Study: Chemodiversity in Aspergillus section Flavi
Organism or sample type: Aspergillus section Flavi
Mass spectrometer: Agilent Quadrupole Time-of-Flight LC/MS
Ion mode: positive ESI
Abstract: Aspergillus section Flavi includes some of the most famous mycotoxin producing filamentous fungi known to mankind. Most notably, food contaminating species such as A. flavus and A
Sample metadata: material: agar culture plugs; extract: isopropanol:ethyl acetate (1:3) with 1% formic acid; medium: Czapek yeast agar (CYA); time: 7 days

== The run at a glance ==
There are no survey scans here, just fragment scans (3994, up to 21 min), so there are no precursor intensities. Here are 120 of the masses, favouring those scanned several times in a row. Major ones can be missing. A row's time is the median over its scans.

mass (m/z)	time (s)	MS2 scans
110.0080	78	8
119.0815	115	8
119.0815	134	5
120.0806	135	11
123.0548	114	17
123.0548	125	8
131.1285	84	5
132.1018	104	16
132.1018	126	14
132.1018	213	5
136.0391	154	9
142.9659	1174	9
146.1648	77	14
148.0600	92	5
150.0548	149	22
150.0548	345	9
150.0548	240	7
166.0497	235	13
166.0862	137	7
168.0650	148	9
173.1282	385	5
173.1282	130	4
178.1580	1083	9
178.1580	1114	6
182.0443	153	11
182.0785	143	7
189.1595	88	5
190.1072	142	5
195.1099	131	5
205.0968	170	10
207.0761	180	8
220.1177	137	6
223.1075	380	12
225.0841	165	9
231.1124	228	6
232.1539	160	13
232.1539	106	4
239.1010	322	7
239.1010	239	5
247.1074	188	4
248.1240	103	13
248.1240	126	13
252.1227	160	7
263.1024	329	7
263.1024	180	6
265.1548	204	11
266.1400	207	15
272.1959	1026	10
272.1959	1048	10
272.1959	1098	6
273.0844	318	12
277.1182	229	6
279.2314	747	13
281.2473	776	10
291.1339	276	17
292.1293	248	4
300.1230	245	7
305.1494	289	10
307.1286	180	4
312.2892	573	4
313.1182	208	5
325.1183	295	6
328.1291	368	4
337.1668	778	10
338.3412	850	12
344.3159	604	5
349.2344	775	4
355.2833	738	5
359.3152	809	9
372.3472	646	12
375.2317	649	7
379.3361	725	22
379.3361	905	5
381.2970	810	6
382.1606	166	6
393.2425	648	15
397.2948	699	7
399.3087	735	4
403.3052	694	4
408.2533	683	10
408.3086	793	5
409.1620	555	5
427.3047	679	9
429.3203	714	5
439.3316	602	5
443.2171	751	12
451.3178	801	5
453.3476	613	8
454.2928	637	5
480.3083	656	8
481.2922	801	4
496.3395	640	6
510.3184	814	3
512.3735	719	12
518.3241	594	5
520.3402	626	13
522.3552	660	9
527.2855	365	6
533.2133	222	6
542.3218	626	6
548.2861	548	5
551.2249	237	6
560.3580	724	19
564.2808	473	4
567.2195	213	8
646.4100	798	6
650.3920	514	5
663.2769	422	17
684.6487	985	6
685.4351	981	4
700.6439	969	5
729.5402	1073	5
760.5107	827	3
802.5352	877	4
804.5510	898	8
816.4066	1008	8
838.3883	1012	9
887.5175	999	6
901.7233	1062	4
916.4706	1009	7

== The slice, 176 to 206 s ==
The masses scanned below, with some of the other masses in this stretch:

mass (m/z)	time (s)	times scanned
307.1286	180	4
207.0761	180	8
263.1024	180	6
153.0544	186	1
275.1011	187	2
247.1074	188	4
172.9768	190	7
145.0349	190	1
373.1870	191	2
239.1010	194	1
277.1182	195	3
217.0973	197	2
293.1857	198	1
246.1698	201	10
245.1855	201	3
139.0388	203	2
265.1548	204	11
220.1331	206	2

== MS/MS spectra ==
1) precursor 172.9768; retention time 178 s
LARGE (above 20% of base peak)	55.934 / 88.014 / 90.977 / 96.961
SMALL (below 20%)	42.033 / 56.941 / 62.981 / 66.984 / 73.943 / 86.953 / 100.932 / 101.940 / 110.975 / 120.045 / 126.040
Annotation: Reads as inorganic or metal-containing ion. Confidence 0.80.

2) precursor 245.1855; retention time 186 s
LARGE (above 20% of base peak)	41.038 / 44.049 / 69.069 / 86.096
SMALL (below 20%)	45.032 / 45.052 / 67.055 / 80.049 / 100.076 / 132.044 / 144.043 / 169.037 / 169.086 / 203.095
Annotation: Ion C12H25N2O3+, likely [M+H]+ of C12H24N2O3; structure open. Confidence 0.95. Class: Carboxylic acids and derivatives.
Annotated peaks: 100.076 C5H10NO+ | 86.096 C5H12N+ | 80.049 C5H6N+ | 69.069 C5H9+ | 67.055 C5H7+ | 44.049 C2H6N+ | 41.038 C3H5+

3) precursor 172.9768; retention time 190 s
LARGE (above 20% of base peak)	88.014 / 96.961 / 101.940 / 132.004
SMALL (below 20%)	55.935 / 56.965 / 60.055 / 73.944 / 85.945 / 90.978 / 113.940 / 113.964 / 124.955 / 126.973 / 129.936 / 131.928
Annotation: Reads as inorganic or metal-containing ion. Confidence 0.80.

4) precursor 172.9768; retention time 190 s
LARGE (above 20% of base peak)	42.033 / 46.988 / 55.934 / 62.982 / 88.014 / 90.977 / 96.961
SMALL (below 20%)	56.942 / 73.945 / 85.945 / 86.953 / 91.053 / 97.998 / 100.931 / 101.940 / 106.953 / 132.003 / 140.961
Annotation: Reads as inorganic or metal-containing ion. Confidence 0.80.

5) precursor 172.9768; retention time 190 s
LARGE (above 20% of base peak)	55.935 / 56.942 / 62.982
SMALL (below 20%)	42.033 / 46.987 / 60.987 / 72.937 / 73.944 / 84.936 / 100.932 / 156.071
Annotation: Reads as inorganic or metal-containing ion. Confidence 0.80.

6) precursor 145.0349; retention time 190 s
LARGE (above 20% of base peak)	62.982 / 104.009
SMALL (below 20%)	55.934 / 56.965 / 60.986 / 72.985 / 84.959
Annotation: Reads as inorganic or metal-containing ion. This scan alone may not settle the call. Confidence 0.78.

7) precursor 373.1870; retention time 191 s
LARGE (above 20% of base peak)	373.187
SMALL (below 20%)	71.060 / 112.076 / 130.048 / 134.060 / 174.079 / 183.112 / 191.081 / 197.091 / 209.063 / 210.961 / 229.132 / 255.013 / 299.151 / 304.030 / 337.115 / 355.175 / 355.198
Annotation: Ion formula probably C19H25N4O4+. Confidence 0.50.
Annotated peaks: 373.187 C19H25N4O4+ precursor | 355.175 C19H23N4O3+ loss of H2O | 299.151 C16H19N4O2+ loss of C3H6O2 | 229.132 C14H17N2O+ | 197.091 C9H13N2O3+ | 191.081 C10H11N2O2+ | 183.112 C9H15N2O2+ | 174.079 C10H10N2O+• | 134.060 C8H8NO+ | 112.076 C6H10NO+ | 71.060 C3H7N2+

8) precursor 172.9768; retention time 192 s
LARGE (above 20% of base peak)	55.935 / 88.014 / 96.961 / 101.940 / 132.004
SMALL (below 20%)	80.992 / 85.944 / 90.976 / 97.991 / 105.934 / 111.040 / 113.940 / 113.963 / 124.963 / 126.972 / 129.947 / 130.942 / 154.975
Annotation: Reads as inorganic or metal-containing ion. Confidence 0.80.

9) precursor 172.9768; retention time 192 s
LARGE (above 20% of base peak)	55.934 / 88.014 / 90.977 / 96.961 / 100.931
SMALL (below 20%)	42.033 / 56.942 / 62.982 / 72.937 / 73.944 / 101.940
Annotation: Reads as inorganic or metal-containing ion. Confidence 0.80.

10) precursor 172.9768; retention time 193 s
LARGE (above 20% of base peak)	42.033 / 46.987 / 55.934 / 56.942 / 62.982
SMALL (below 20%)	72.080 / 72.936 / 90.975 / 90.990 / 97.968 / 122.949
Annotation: Reads as inorganic or metal-containing ion. Confidence 0.80.

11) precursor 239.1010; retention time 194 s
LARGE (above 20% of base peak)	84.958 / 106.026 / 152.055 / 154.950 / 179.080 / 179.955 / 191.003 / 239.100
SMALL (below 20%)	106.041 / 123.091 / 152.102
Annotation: Losses from the precursor: C2H4O2 to 179.080. Small ions: 123.091 C7H11N2+. No formula scored well. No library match.

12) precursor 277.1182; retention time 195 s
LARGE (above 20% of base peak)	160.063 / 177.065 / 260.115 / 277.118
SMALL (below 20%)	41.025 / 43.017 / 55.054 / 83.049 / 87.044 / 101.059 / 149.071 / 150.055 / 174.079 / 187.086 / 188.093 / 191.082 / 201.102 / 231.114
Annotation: Ion C14H17N2O4+, likely [M+H]+ of C14H16N2O4; structure open. Confidence 0.91.
Annotated peaks: 277.118 C14H17N2O4+ precursor | 260.115 C14H16N2O3+• | 201.102 C12H13N2O+ loss of C2H4O3 | 191.082 C10H11N2O2+ loss of C4H6O2 | 187.086 C11H11N2O+ loss of C3H6O3 | 177.065 C9H9N2O2+ | 174.079 C10H10N2O+• | 160.063 C9H8N2O+• | 150.055 C8H8NO2+ | 149.071 C8H9N2O+ | 101.059 C5H9O2+ | 87.044 C4H7O2+ | 83.049 C5H7O+ | 55.054 C4H7+ | 43.017 C2H3O+

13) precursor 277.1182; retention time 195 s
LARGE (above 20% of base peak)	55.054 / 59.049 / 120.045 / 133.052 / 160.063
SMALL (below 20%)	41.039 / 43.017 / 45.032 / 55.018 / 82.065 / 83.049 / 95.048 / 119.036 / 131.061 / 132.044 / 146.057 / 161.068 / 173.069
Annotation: Ion formula probably C14H17N2O4+. Confidence 0.57.
Annotated peaks: 160.063 C9H8N2O+• | 133.052 C8H7NO+• | 132.044 C8H6NO+ | 120.045 C7H6NO+ | 95.048 C6H7O+ | 83.049 C5H7O+ | 82.065 C5H8N+ | 59.049 C3H7O+ | 55.054 C4H7+ | 55.018 C3H3O+ | 43.017 C2H3O+ | 41.039 C3H5+

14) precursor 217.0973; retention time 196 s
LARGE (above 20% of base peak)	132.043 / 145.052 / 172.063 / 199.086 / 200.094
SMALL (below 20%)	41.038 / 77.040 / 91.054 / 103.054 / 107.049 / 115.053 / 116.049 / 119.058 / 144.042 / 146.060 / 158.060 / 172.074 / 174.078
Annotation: Ion C12H13N2O2+, likely [M+H]+ of C12H12N2O2; structure open. Confidence 0.86.
Annotated peaks: 200.094 C12H12N2O+• | 199.086 C12H11N2O+ loss of H2O | 174.078 C10H10N2O+• | 172.063 C10H8N2O+• | 158.060 C10H8NO+ loss of C2H5NO | 146.060 C9H8NO+ loss of C3H5NO | 145.052 C9H7NO+• | 116.049 C8H6N+ | 115.053 C9H7+ | 107.049 C7H7O+ | 103.054 C8H7+ | 91.054 C7H7+ | 41.038 C3H5+

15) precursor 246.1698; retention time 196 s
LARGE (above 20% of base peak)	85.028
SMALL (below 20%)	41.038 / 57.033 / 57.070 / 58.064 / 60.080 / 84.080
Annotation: The ion is C12H24NO4+. Confidence 1.00. Class: Fatty Acyls.
Annotated peaks: 85.028 C4H5O2+ | 84.080 C5H10N+ | 60.080 C3H10N+ | 58.064 C3H8N+ | 57.070 C4H9+ | 57.033 C3H5O+ | 41.038 C3H5+

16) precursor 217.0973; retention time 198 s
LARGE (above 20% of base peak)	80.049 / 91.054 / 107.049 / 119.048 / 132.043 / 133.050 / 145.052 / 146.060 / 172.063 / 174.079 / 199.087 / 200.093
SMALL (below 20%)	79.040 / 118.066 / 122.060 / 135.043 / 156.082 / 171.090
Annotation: Ion C12H13N2O2+, likely [M+H]+ of C12H12N2O2; structure open. Confidence 0.80.
Annotated peaks: 199.087 C12H11N2O+ loss of H2O | 174.079 C10H10N2O+• | 172.063 C10H8N2O+• | 146.060 C9H8NO+ loss of C3H5NO | 145.052 C9H7NO+• | 135.043 C8H7O2+ loss of C4H6N2 | 122.060 C7H8NO+ loss of C5H5NO | 118.066 C8H8N+ loss of C4H5NO2 | 107.049 C7H7O+ | 91.054 C7H7+ | 80.049 C5H6N+
Candidates for C12H12N2O2 [M+H]+, with the chance of each: O=C1c2ccccc2CN2C(=NO)CCC12, p=10% | other, p=90%

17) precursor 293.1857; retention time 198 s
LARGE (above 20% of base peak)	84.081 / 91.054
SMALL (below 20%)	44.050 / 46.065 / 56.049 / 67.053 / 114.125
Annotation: Ion formula probably C16H25N2O3+. Confidence 0.56.
Annotated peaks: 91.054 C7H7+ | 84.081 C5H10N+ | 67.053 C5H7+ | 56.049 C3H6N+ | 46.065 C2H8N+ | 44.050 C2H6N+
Candidates for C16H24N2O3 [M+H]+, with the chance of each: CN(C)CCCCC(NC(=O)Cc1ccccc1)C(=O)O (in silico), p=20% | other, p=80%

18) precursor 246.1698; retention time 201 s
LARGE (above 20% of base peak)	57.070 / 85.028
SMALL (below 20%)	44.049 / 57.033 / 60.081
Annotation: The ion is C12H24NO4+. Confidence 1.00. Class: Fatty Acyls.
Annotated peaks: 85.028 C4H5O2+ | 60.081 C3H10N+ | 57.070 C4H9+ | 57.033 C3H5O+ | 44.049 C2H6N+

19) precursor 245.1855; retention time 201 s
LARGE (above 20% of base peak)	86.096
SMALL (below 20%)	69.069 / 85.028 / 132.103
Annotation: [M+H]+ of C12H24N2O3; a weak lead is Leucylleucine, CC(C)CC(N)C(=O)NC(CC(C)C)C(=O)O or something close to it. Confidence 0.64. Class: Carboxylic acids and derivatives.
Annotated peaks: 132.103 C6H14NO2+ | 86.096 C5H12N+ | 85.028 C4H5O2+ | 69.069 C5H9+
Candidates for C12H24N2O3 [M+H]+, with the chance of each: Leucylleucine, CC(C)CC(N)C(=O)NC(CC(C)C)C(=O)O, p=11% | Isoleucylisoleucine, CCC(C)C(N)C(=O)NC(C(=O)O)C(C)CC, p=6% | H-Leu-Ile-OH, CCC(C)C(NC(=O)C(N)CC(C)C)C(=O)O, p=6% | H-Ile-Leu-OH, CCC(C)C(N)C(=O)NC(CC(C)C)C(=O)O, p=3% | other, p=74%

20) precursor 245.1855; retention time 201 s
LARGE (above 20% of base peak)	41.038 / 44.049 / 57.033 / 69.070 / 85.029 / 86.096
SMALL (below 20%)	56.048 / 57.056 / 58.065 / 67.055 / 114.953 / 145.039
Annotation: Ion C12H25N2O3+, likely [M+H]+ of C12H24N2O3; structure open. Confidence 0.96. Class: Carboxylic acids and derivatives.
Annotated peaks: 86.096 C5H12N+ | 85.029 C4H5O2+ | 69.070 C5H9+ | 67.055 C5H7+ | 58.065 C3H8N+ | 57.033 C3H5O+ | 44.049 C2H6N+ | 41.038 C3H5+

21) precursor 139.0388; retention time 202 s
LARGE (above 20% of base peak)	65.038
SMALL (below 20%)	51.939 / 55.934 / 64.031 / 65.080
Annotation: Ion C7H7O3+, likely [M+H]+ of C7H6O3; structure open. Confidence 0.93.
Annotated peaks: 65.038 C5H5+ loss of C2H2O3
Candidates for C7H6O3 [M+H]+, with the chance of each: 3,4-Dihydroxybenzaldehyde, O=Cc1ccc(O)c(O)c1, p=30% | 2,5-Dihydroxybenzaldehyde, O=Cc1cc(O)ccc1O, p=7% | 2,4-Dihydroxybenzaldehyde, O=Cc1ccc(O)cc1O, p=5% | other, p=58%

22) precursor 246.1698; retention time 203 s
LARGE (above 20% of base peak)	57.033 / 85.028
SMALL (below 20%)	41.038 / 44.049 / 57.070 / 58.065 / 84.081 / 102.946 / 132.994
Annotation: The ion is C12H24NO4+. Confidence 1.00. Class: Fatty Acyls.
Annotated peaks: 85.028 C4H5O2+ | 84.081 C5H10N+ | 58.065 C3H8N+ | 57.070 C4H9+ | 57.033 C3H5O+ | 44.049 C2H6N+ | 41.038 C3H5+

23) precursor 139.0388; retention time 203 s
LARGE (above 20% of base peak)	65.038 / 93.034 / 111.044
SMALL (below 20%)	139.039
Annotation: The ion is C7H7O3+. Confidence 1.00.
Annotated peaks: 139.039 C7H7O3+ precursor | 111.044 C6H7O2+ loss of CO | 93.034 C6H5O+ loss of CH2O2 | 65.038 C5H5+ loss of C2H2O3

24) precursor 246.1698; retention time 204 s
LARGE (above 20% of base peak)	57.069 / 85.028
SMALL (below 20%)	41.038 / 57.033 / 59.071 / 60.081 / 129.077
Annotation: The ion is C12H24NO4+. Confidence 1.00. Class: Fatty Acyls.
Annotated peaks: 85.028 C4H5O2+ | 60.081 C3H10N+ | 57.069 C4H9+ | 57.033 C3H5O+ | 41.038 C3H5+

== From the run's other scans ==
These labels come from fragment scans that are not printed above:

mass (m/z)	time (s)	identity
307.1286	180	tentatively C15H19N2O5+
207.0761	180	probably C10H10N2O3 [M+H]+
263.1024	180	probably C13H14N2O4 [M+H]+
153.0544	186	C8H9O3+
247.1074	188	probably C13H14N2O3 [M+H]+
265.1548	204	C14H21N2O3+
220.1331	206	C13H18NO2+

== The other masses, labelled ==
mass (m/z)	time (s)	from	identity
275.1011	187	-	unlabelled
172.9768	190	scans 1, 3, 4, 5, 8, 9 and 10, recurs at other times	probably an inorganic or metal-containing ion (perhaps background, or a peak's tail)
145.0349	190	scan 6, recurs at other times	probably an inorganic or metal-containing ion (perhaps background, or a peak's tail)
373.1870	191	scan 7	tentatively C19H25N4O4+
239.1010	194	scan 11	unlabelled
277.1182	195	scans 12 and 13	probably C14H16N2O4 [M+H]+
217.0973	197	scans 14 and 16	probably C12H12N2O2 [M+H]+
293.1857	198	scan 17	tentatively C16H25N2O3+
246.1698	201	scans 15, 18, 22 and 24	C12H24NO4+
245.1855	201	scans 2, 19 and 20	tentatively Leucylleucine or an isomer, C12H24N2O3 [M+H]+
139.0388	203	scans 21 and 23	probably C7H6O3 [M+H]+